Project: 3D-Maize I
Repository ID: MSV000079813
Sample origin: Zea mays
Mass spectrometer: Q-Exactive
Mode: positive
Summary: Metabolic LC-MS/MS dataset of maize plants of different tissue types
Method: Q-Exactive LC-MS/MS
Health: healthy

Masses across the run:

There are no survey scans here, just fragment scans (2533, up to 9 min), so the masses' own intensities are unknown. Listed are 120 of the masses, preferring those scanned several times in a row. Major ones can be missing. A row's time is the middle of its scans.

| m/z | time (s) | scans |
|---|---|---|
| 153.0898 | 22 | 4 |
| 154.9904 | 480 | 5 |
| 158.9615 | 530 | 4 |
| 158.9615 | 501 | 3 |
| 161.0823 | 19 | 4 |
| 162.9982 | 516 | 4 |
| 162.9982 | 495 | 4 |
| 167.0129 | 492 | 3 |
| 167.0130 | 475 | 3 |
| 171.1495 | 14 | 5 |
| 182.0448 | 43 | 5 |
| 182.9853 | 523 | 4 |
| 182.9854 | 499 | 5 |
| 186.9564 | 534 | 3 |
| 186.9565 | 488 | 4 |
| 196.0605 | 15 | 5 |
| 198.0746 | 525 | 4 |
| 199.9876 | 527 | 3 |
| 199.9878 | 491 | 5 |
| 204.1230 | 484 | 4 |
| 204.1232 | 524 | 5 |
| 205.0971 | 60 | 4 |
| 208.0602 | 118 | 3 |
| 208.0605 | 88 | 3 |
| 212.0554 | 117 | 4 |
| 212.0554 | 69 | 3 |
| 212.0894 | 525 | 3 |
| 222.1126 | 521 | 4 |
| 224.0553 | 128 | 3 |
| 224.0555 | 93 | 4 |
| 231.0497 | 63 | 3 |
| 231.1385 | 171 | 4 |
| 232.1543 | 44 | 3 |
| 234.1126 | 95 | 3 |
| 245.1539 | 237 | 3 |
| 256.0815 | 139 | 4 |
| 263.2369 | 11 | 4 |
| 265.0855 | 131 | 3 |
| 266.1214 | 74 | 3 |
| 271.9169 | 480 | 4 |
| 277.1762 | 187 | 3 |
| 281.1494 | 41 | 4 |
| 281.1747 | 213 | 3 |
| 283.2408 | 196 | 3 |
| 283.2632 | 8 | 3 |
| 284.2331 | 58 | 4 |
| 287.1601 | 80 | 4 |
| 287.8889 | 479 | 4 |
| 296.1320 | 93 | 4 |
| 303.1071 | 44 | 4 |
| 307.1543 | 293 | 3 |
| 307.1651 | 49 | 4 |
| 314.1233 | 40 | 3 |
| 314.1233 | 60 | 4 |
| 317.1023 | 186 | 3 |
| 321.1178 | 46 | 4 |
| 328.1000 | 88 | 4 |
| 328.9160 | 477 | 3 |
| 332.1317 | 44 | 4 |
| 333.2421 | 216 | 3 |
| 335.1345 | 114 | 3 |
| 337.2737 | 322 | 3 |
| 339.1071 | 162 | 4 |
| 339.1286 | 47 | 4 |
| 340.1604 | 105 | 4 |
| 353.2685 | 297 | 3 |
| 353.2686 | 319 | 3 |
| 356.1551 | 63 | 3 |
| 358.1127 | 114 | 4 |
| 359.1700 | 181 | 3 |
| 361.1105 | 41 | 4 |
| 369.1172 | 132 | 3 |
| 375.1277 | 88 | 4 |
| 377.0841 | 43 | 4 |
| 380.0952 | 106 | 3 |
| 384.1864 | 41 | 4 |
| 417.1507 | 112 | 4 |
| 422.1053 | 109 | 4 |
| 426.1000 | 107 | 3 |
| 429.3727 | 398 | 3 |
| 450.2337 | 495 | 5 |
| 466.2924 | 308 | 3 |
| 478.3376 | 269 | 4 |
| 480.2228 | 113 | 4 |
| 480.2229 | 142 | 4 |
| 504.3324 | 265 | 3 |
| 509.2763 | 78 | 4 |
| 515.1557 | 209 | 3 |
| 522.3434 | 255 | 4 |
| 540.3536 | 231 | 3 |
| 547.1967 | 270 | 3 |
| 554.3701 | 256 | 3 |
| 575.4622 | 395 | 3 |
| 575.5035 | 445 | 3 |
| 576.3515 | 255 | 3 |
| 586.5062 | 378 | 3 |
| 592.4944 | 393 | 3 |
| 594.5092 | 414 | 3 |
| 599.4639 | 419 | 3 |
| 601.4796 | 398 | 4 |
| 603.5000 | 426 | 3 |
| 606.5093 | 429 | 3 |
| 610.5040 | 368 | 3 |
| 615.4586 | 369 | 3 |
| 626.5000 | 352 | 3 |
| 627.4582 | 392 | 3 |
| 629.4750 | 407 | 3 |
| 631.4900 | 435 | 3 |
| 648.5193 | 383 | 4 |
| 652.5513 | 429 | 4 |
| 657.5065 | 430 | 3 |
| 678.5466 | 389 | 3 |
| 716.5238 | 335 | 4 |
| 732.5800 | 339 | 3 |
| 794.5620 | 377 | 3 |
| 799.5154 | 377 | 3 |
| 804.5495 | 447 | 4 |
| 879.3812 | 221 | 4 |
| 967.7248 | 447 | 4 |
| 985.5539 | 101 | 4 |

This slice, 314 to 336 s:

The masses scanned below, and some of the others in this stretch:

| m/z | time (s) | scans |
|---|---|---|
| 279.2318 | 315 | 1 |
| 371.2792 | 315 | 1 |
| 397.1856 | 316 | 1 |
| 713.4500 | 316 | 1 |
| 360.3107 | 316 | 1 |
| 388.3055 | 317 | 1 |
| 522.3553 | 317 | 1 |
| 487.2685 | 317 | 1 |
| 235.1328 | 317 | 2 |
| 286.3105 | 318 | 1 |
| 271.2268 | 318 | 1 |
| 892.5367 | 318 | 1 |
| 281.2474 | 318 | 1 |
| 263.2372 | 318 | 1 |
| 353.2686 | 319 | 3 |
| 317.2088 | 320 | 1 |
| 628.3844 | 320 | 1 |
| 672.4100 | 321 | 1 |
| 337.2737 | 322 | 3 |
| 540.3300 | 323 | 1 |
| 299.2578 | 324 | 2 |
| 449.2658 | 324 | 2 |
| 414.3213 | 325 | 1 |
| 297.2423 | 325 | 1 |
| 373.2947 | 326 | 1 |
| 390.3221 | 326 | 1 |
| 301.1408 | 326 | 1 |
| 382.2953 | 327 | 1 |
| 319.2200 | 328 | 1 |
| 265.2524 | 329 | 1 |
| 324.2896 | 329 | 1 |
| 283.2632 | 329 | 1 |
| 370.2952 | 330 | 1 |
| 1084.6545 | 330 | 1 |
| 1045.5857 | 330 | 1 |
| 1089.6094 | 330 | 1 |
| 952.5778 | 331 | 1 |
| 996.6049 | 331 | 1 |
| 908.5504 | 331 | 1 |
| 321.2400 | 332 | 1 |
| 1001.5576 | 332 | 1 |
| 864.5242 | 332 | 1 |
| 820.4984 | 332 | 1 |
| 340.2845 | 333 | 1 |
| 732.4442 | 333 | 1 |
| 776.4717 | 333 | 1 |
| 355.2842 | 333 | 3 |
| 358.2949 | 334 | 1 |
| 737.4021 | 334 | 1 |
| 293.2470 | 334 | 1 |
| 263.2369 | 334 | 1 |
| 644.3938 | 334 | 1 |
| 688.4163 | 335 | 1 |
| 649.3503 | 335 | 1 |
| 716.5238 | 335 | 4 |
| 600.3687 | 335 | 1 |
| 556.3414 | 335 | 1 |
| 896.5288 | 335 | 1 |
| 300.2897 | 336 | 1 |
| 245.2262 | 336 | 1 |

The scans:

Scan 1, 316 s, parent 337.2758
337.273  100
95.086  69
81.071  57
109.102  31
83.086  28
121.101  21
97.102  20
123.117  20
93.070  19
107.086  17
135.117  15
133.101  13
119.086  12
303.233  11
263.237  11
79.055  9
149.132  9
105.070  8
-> Tentatively the lipid MG 18:2 (C21H38O4, [M+H-H2O]+). Confidence 0.58.
Annotated peaks: 337.273 C21H37O3+ (precursor); 303.233 C20H31O2+; 263.237 C18H31O+ (C3H6O2 lost); 149.132 C11H17+; 135.117 C10H15+; 133.101 C10H13+; 123.117 C9H15+; 121.101 C9H13+; 119.086 C9H11+; 109.102 C8H13+; 107.086 C8H11+; 105.070 C8H9+; 97.102 C7H13+; 95.086 C7H11+; 93.070 C7H9+; 83.086 C6H11+; 81.071 C6H9+; 79.055 C6H7+

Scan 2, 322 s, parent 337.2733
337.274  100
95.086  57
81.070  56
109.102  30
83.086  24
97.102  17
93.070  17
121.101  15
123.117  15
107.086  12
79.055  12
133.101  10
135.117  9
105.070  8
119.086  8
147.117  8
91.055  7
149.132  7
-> The ion is C21H37O3+. Confidence 1.00.
Annotated peaks: 337.274 C21H37O3+ (precursor); 149.132 C11H17+; 147.117 C11H15+; 135.117 C10H15+; 133.101 C10H13+; 123.117 C9H15+; 121.101 C9H13+; 119.086 C9H11+; 109.102 C8H13+; 107.086 C8H11+; 105.070 C8H9+; 97.102 C7H13+; 95.086 C7H11+; 93.070 C7H9+; 91.055 C7H7+; 83.086 C6H11+; 81.070 C6H9+; 79.055 C6H7+

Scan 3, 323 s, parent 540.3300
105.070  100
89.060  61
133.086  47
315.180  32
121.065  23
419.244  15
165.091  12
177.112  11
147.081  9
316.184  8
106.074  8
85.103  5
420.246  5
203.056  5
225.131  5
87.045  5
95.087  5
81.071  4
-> Tentative composition C25H51NO9P+. The call may need more than this one scan. Confidence 0.56.
Annotated peaks: 315.180 C16H27O6+; 203.056 C8H11O6+; 177.112 C8H17O4+; 165.091 C10H13O2+; 147.081 C10H11O+; 133.086 C6H13O3+; 121.065 C8H9O+; 105.070 C8H9+; 89.060 C4H9O2+

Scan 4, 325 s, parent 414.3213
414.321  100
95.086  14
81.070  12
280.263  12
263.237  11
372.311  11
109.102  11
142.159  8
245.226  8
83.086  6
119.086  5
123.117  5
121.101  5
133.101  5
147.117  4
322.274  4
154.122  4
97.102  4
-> Ion C23H44NO5+, likely [M+H]+ of C23H43NO5; structure open. Confidence 0.77.
Annotated peaks: 414.321 C23H44NO5+ (precursor); 372.311 C21H42NO4+ (C2H2O lost); 322.274 C20H36NO2+ (C3H8O3 lost); 280.263 C18H34NO+; 263.237 C18H31O+; 154.122 C9H16NO+; 147.117 C11H15+; 142.159 C9H20N+; 133.101 C10H13+; 123.117 C9H15+; 121.101 C9H13+; 119.086 C9H11+; 109.102 C8H13+; 97.102 C7H13+; 95.086 C7H11+; 83.086 C6H11+; 81.070 C6H9+

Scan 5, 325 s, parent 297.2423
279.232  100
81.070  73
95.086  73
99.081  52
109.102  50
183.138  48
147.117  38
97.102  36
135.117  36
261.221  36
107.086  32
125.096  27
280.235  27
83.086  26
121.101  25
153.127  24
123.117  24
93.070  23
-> The ion is C18H33O3+. Confidence 1.00.
Annotated peaks: 279.232 C18H31O2+ (H2O lost); 261.221 C18H29O+ (2 H2O lost); 183.138 C11H19O2+; 153.127 C10H17O+; 147.117 C11H15+; 135.117 C10H15+; 125.096 C8H13O+; 123.117 C9H15+; 121.101 C9H13+; 109.102 C8H13+; 107.086 C8H11+; 99.081 C6H11O+; 97.102 C7H13+; 95.086 C7H11+; 93.070 C7H9+; 83.086 C6H11+; 81.070 C6H9+

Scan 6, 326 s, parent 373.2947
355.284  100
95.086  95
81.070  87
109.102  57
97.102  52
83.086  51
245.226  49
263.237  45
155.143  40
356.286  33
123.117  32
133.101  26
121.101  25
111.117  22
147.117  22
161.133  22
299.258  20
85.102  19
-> Tentatively the lipid MG 18:1;O (C21H40O5, [M+H]+). Confidence 0.69.
Annotated peaks: 355.284 C21H39O4+ (H2O lost); 299.258 C18H35O3+ (C3H6O2 lost); 263.237 C18H31O+; 245.226 C18H29+; 161.133 C12H17+; 155.143 C10H19O+; 147.117 C11H15+; 133.101 C10H13+; 123.117 C9H15+; 121.101 C9H13+; 111.117 C8H15+; 109.102 C8H13+; 97.102 C7H13+; 95.086 C7H11+; 85.102 C6H13+; 83.086 C6H11+; 81.070 C6H9+

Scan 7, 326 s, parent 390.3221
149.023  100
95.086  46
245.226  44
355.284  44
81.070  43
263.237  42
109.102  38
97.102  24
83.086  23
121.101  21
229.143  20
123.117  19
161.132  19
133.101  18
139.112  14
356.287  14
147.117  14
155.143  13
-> Elutes with scan 6, and together they fit one molecule, C21H40O5, as [M+H]+ there and [M+NH4]+ here. That would make the ion C21H44NO5+.
Annotated peaks: 355.284 C21H39O4+ (H2O + NH3 lost); 263.237 C18H31O+; 245.226 C18H29+; 161.132 C12H17+; 155.143 C10H19O+; 147.117 C11H15+; 139.112 C9H15O+; 133.101 C10H13+; 123.117 C9H15+; 121.101 C9H13+; 109.102 C8H13+; 97.102 C7H13+; 95.086 C7H11+; 83.086 C6H11+; 81.070 C6H9+

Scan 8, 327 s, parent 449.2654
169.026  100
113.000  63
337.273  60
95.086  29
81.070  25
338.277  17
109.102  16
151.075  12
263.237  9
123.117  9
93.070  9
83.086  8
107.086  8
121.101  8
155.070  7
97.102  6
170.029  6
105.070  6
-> Ion C22H42O7P+, likely [M+H]+ of C22H41O7P; structure open. Confidence 0.97. Class: Glycerophospholipids.
Ranked candidates for C22H41O7P [M+H]+: CCCCCC=CCC=CCCCCCCCC(=O)OCC(O)COP(=O)(O)OC, p=44%; CCCCCC=CCC=CCCCCCCCC(=O)OC(CO)COP(=O)(O)OC (in silico), p=5%; none of these, p=51%
Annotated peaks: 337.273 C21H37O3+; 263.237 C18H31O+; 169.026 C4H10O5P+; 155.070 C8H11O3+; 151.075 C9H11O2+; 123.117 C9H15+; 121.101 C9H13+; 113.000 CH6O4P+; 109.102 C8H13+; 107.086 C8H11+; 105.070 C8H9+; 97.102 C7H13+; 95.086 C7H11+; 93.070 C7H9+; 83.086 C6H11+; 81.070 C6H9+

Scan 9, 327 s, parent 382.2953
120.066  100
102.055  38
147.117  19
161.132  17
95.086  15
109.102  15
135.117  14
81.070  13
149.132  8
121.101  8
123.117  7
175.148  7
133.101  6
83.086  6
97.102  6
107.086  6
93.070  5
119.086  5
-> The ion is C22H40NO4+. Confidence 1.00.
Annotated peaks: 175.148 C13H19+; 161.132 C12H17+; 149.132 C11H17+; 147.117 C11H15+; 135.117 C10H15+; 133.101 C10H13+; 123.117 C9H15+; 121.101 C9H13+; 120.066 C4H10NO3+; 119.086 C9H11+; 109.102 C8H13+; 107.086 C8H11+; 102.055 C4H8NO2+; 97.102 C7H13+; 95.086 C7H11+; 93.070 C7H9+; 83.086 C6H11+; 81.070 C6H9+

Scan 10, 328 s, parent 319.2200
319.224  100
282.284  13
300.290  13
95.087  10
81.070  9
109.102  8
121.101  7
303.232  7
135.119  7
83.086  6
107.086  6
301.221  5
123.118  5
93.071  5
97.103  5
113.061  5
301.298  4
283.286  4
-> Small ions: 121.101 C9H13+, 109.102 C8H13+, 107.086 C8H11+, 83.086 C6H11+, 81.070 C6H9+. Formula: undetermined. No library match.

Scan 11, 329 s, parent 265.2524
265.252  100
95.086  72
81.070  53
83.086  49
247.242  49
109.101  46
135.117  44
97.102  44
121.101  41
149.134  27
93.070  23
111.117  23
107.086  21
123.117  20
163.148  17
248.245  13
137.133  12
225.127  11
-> The ion is C18H33O+. Confidence 1.00.
Annotated peaks: 265.252 C18H33O+ (precursor); 247.242 C18H31+ (H2O lost); 163.148 C12H19+; 137.133 C10H17+; 135.117 C10H15+; 123.117 C9H15+; 121.101 C9H13+; 111.117 C8H15+; 109.101 C8H13+; 107.086 C8H11+; 97.102 C7H13+; 95.086 C7H11+; 93.070 C7H9+; 83.086 C6H11+; 81.070 C6H9+

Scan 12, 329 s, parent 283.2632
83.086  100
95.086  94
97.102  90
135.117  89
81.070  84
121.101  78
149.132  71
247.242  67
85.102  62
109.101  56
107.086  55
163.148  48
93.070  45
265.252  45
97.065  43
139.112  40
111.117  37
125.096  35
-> The ion is C18H35O2+. Confidence 1.00.
Annotated peaks: 265.252 C18H33O+ (H2O lost); 247.242 C18H31+ (2 H2O lost); 149.132 C11H17+; 139.112 C9H15O+; 135.117 C10H15+; 125.096 C8H13O+; 121.101 C9H13+; 111.117 C8H15+; 109.101 C8H13+; 107.086 C8H11+; 97.102 C7H13+; 97.065 C6H9O+; 95.086 C7H11+; 93.070 C7H9+; 85.102 C6H13+; 83.086 C6H11+; 81.070 C6H9+

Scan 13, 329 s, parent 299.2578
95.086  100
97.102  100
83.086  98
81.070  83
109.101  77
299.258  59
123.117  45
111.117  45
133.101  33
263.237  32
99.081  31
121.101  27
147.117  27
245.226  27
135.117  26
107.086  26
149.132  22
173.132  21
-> Level 3: related to FA 18:2, with +H2O (+18.0106 Da). Ion formula C18H35O3+. Most simply water added: a hydrated form, or a less dehydrated ion of the same compound, position undetermined. The formula is firmer than the structure.
Annotated peaks: 299.258 C18H35O3+ (precursor); 263.237 C18H31O+ (2 H2O lost); 245.226 C18H29+ (3 H2O lost); 149.132 C11H17+; 147.117 C11H15+; 135.117 C10H15+; 133.101 C10H13+; 123.117 C9H15+; 121.101 C9H13+; 111.117 C8H15+; 109.101 C8H13+; 107.086 C8H11+; 99.081 C6H11O+; 97.102 C7H13+; 95.086 C7H11+; 83.086 C6H11+; 81.070 C6H9+

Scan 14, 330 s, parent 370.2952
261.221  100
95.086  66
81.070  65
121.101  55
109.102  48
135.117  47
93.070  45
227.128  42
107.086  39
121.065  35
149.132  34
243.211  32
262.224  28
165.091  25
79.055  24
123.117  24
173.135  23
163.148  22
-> The ion is C21H40NO4+. Confidence 1.00.
Annotated peaks: 261.221 C18H29O+; 243.211 C18H27+; 227.128 C12H19O4+; 165.091 C10H13O2+; 163.148 C12H19+; 149.132 C11H17+; 135.117 C10H15+; 123.117 C9H15+; 121.101 C9H13+; 121.065 C8H9O+; 109.102 C8H13+; 107.086 C8H11+; 95.086 C7H11+; 93.070 C7H9+; 81.070 C6H9+; 79.055 C6H7+

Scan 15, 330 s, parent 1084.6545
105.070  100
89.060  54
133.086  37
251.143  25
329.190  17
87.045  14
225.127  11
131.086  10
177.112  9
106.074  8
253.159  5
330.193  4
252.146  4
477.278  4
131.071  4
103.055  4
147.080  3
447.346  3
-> Small ions: 131.086 C10H11+, 105.070 C8H9+, 89.060 C4H9O2+, 87.045 C4H7O2+. Often a marker: 89.060 (polyethylene glycol unit); isomers are possible. Formula: undetermined. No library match.

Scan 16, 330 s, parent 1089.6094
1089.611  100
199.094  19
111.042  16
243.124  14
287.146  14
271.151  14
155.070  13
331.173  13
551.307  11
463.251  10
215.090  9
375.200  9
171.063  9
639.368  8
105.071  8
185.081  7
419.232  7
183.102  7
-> Formula: undetermined. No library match.

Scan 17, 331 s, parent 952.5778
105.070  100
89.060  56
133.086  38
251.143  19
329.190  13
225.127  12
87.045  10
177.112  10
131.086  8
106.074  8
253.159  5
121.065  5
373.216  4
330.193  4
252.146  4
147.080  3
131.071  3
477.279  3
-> Small ions: 131.086 C10H11+, 105.070 C8H9+, 89.060 C4H9O2+, 87.045 C4H7O2+. Often a marker: 89.060 (polyethylene glycol unit); isomers are possible. Formula: undetermined. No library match.

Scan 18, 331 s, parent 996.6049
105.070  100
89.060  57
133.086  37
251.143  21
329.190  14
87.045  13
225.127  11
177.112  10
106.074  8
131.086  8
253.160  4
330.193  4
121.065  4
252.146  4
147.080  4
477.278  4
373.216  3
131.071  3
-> Small ions: 131.086 C10H11+, 105.070 C8H9+, 89.060 C4H9O2+, 87.045 C4H7O2+. Often a marker: 89.060 (polyethylene glycol unit); isomers are possible. Formula: undetermined. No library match.

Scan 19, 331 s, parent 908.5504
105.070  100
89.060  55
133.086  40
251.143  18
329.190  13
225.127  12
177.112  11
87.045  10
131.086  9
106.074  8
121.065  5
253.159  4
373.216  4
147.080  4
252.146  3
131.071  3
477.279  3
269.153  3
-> Small ions: 131.086 C10H11+, 105.070 C8H9+, 89.060 C4H9O2+, 87.045 C4H7O2+. Often a marker: 89.060 (polyethylene glycol unit); isomers are possible. Formula: undetermined. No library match.

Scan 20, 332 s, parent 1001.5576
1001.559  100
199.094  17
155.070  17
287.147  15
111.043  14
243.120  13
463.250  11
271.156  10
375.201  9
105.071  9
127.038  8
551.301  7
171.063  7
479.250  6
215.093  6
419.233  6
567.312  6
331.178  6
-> Formula: undetermined. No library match.

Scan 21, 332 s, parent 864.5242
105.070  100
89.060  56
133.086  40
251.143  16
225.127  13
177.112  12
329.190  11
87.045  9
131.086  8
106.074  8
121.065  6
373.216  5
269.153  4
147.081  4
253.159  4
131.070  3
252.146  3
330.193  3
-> Small ions: 131.086 C10H11+, 105.070 C8H9+, 89.060 C4H9O2+, 87.045 C4H7O2+. Often a marker: 89.060 (polyethylene glycol unit); isomers are possible. Formula: undetermined. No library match.

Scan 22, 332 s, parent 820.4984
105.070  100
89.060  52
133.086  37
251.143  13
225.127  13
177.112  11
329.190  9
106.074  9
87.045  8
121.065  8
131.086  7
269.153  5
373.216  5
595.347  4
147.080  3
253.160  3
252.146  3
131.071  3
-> Small ions: 131.086 C10H11+, 105.070 C8H9+, 89.060 C4H9O2+, 87.045 C4H7O2+. Often a marker: 89.060 (polyethylene glycol unit); isomers are possible. Formula: undetermined. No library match.

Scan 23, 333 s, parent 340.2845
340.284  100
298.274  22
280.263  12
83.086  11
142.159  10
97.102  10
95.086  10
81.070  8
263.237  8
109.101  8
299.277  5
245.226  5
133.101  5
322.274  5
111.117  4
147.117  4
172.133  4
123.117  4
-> The ion is C20H38NO3+. Confidence 1.00.
Annotated peaks: 340.284 C20H38NO3+ (precursor); 322.274 C20H36NO2+ (H2O lost); 298.274 C18H36NO2+ (C2H2O lost); 280.263 C18H34NO+ (C2H4O2 lost); 263.237 C18H31O+ (C2H7NO2 lost); 245.226 C18H29+; 172.133 C9H18NO2+; 147.117 C11H15+; 142.159 C9H20N+; 133.101 C10H13+; 123.117 C9H15+; 111.117 C8H15+; 109.101 C8H13+; 97.102 C7H13+; 95.086 C7H11+; 83.086 C6H11+; 81.070 C6H9+

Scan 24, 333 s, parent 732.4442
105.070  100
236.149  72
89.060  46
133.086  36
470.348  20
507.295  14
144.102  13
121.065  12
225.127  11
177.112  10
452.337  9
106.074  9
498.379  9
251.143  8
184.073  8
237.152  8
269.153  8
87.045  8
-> Small ions: 105.070 C8H9+, 89.060 C4H9O2+, 87.045 C4H7O2+. Often a marker: 89.060 (polyethylene glycol unit); isomers are possible. Formula: undetermined. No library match.

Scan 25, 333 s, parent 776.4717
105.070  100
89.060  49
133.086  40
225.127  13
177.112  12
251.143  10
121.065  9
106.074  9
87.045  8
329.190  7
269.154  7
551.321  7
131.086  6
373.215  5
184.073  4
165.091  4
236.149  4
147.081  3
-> Small ions: 131.086 C10H11+, 105.070 C8H9+, 89.060 C4H9O2+, 87.045 C4H7O2+. Often a marker: 89.060 (polyethylene glycol unit); isomers are possible. Formula: undetermined. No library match.

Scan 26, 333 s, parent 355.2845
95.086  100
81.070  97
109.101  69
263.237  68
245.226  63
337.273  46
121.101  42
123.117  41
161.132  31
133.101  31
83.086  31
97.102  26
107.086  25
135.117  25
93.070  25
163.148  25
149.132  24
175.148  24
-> Ion C21H39O4+, likely [M+H]+ of C21H38O4; structure open. Confidence 0.96.
Annotated peaks: 337.273 C21H37O3+ (H2O lost); 263.237 C18H31O+ (C3H8O3 lost); 245.226 C18H29+; 175.148 C13H19+; 163.148 C12H19+; 161.132 C12H17+; 149.132 C11H17+; 135.117 C10H15+; 133.101 C10H13+; 123.117 C9H15+; 121.101 C9H13+; 109.101 C8H13+; 107.086 C8H11+; 97.102 C7H13+; 95.086 C7H11+; 93.070 C7H9+; 83.086 C6H11+; 81.070 C6H9+

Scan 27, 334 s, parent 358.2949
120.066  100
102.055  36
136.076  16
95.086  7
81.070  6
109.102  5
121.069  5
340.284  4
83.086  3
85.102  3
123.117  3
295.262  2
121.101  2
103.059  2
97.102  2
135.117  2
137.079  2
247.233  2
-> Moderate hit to Thr-C16:0, CCCCCCCCCCCCCCCC(=O)NC(C(=O)O)C(C)O; C20H39NO4 as [M+H]+. The formula is firmer than the structure. Branching and double-bond position are not determined by this spectrum.
Annotated peaks: 340.284 C20H38NO3+ (H2O lost); 123.117 C9H15+; 120.066 C4H10NO3+; 109.102 C8H13+; 102.055 C4H8NO2+; 97.102 C7H13+; 95.086 C7H11+; 85.102 C6H13+; 83.086 C6H11+; 81.070 C6H9+

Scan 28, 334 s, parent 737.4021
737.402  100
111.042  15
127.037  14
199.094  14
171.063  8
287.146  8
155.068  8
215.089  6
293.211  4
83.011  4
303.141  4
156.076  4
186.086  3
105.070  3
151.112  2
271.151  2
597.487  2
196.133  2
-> Small ions: 105.070 C8H9+. Ranked ion formulas (unconfirmed): C44H58NaO8+, score 0.09. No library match.

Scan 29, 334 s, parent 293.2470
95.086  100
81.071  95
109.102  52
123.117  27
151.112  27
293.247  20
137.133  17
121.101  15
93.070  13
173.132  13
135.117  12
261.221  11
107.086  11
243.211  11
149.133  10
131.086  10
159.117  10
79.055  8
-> Tentatively the lipid FA 18:3 methyl ester (C19H32O2, [M+H]+). Confidence 0.54.
Annotated peaks: 293.247 C19H33O2+ (precursor); 261.221 C18H29O+ (CH4O lost); 243.211 C18H27+; 159.117 C12H15+; 151.112 C10H15O+; 149.133 C11H17+; 137.133 C10H17+; 135.117 C10H15+; 131.086 C10H11+; 123.117 C9H15+; 121.101 C9H13+; 109.102 C8H13+; 107.086 C8H11+; 95.086 C7H11+; 93.070 C7H9+; 81.071 C6H9+; 79.055 C6H7+

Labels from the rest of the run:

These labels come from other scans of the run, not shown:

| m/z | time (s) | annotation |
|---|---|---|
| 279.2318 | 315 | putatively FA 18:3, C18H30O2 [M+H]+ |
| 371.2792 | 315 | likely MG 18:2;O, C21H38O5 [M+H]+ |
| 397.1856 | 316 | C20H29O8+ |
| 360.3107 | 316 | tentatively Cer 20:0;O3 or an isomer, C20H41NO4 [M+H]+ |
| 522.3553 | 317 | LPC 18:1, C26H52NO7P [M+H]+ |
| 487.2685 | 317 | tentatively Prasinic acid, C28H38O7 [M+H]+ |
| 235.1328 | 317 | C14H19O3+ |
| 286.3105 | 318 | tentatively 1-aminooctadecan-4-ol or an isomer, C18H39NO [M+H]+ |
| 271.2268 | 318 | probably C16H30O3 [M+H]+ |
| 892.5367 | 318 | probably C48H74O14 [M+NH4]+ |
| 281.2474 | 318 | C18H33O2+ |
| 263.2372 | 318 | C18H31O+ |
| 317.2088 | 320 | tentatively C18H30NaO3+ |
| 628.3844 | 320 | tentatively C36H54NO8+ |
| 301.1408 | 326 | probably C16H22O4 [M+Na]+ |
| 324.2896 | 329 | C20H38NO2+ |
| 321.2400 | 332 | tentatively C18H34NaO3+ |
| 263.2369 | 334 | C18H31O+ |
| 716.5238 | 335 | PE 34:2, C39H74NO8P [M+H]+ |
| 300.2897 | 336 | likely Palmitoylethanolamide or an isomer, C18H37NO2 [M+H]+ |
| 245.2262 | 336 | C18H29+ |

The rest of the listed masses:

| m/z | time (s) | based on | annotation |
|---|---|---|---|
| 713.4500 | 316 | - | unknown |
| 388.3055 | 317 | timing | probably [M+NH4]+ of the molecule that gives 371.2792 (likely MG 18:2;O) |
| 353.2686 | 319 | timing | probably [M+H-H2O]+ of the molecule that gives 371.2792 (likely MG 18:2;O) |
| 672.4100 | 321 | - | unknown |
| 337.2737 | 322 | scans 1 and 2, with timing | tentatively MG 18:2, C21H38O4 [M+H-H2O]+, though it may just be [M+H-2H2O]+ of the molecule that gives 373.2947 (tentatively MG 18:1;O) |
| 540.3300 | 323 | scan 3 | tentatively C25H51NO9P+ |
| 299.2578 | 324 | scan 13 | C18H35O3+ |
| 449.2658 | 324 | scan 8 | probably C22H41O7P [M+H]+ |
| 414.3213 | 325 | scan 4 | probably C23H43NO5 [M+H]+ |
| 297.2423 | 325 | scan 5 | C18H33O3+ |
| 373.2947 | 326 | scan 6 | tentatively MG 18:1;O, C21H40O5 [M+H]+ |
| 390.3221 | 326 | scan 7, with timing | probably [M+NH4]+ of the molecule that gives 373.2947 (tentatively MG 18:1;O) |
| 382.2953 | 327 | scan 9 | C22H40NO4+ |
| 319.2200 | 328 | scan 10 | unknown |
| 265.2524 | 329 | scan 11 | C18H33O+ |
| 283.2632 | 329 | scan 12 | C18H35O2+ |
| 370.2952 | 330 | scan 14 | C21H40NO4+ |
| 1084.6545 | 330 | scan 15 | unknown |
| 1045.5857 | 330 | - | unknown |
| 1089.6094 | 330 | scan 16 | unknown |
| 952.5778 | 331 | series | probably a PEG-type polymer or detergent, in a series 44.026 Da apart in neutral mass |
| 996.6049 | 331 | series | probably a PEG-type polymer or detergent, in a series 44.026 Da apart in neutral mass |
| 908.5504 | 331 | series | probably a PEG-type polymer or detergent, in a series 44.026 Da apart in neutral mass |
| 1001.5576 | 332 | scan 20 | unknown |
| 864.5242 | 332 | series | probably a PEG-type polymer or detergent, in a series 44.026 Da apart in neutral mass |
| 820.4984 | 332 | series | probably a PEG-type polymer or detergent, in a series 44.026 Da apart in neutral mass |
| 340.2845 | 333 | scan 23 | C20H38NO3+ |
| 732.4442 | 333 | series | probably a PEG-type polymer or detergent, in a series 44.026 Da apart in neutral mass |
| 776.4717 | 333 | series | probably a PEG-type polymer or detergent, in a series 44.026 Da apart in neutral mass |
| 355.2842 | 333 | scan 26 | probably C21H38O4 [M+H]+ |
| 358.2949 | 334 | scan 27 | tentatively Thr-C16:0 or an isomer, C20H39NO4 [M+H]+ |
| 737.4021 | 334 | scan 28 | unknown |
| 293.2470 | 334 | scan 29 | tentatively FA 18:3 methyl ester, C19H32O2 [M+H]+ |
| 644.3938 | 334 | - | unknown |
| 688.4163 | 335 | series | probably a PEG-type polymer or detergent, in a series 44.026 Da apart in neutral mass |
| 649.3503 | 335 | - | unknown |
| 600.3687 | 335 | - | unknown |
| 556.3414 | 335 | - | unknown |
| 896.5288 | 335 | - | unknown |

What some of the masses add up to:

- At 315 s, 3 masses probably come from one molecule, likely MG 18:2;O (C21H38O5): 371.2792 [M+H]+, 388.3055 [M+NH4]+ and 353.2686 [M+H-H2O]+.
- At 326 s, 2 masses probably come from one molecule, tentatively MG 18:1;O (C21H40O5): 373.2947 [M+H]+ and 390.3221 [M+NH4]+.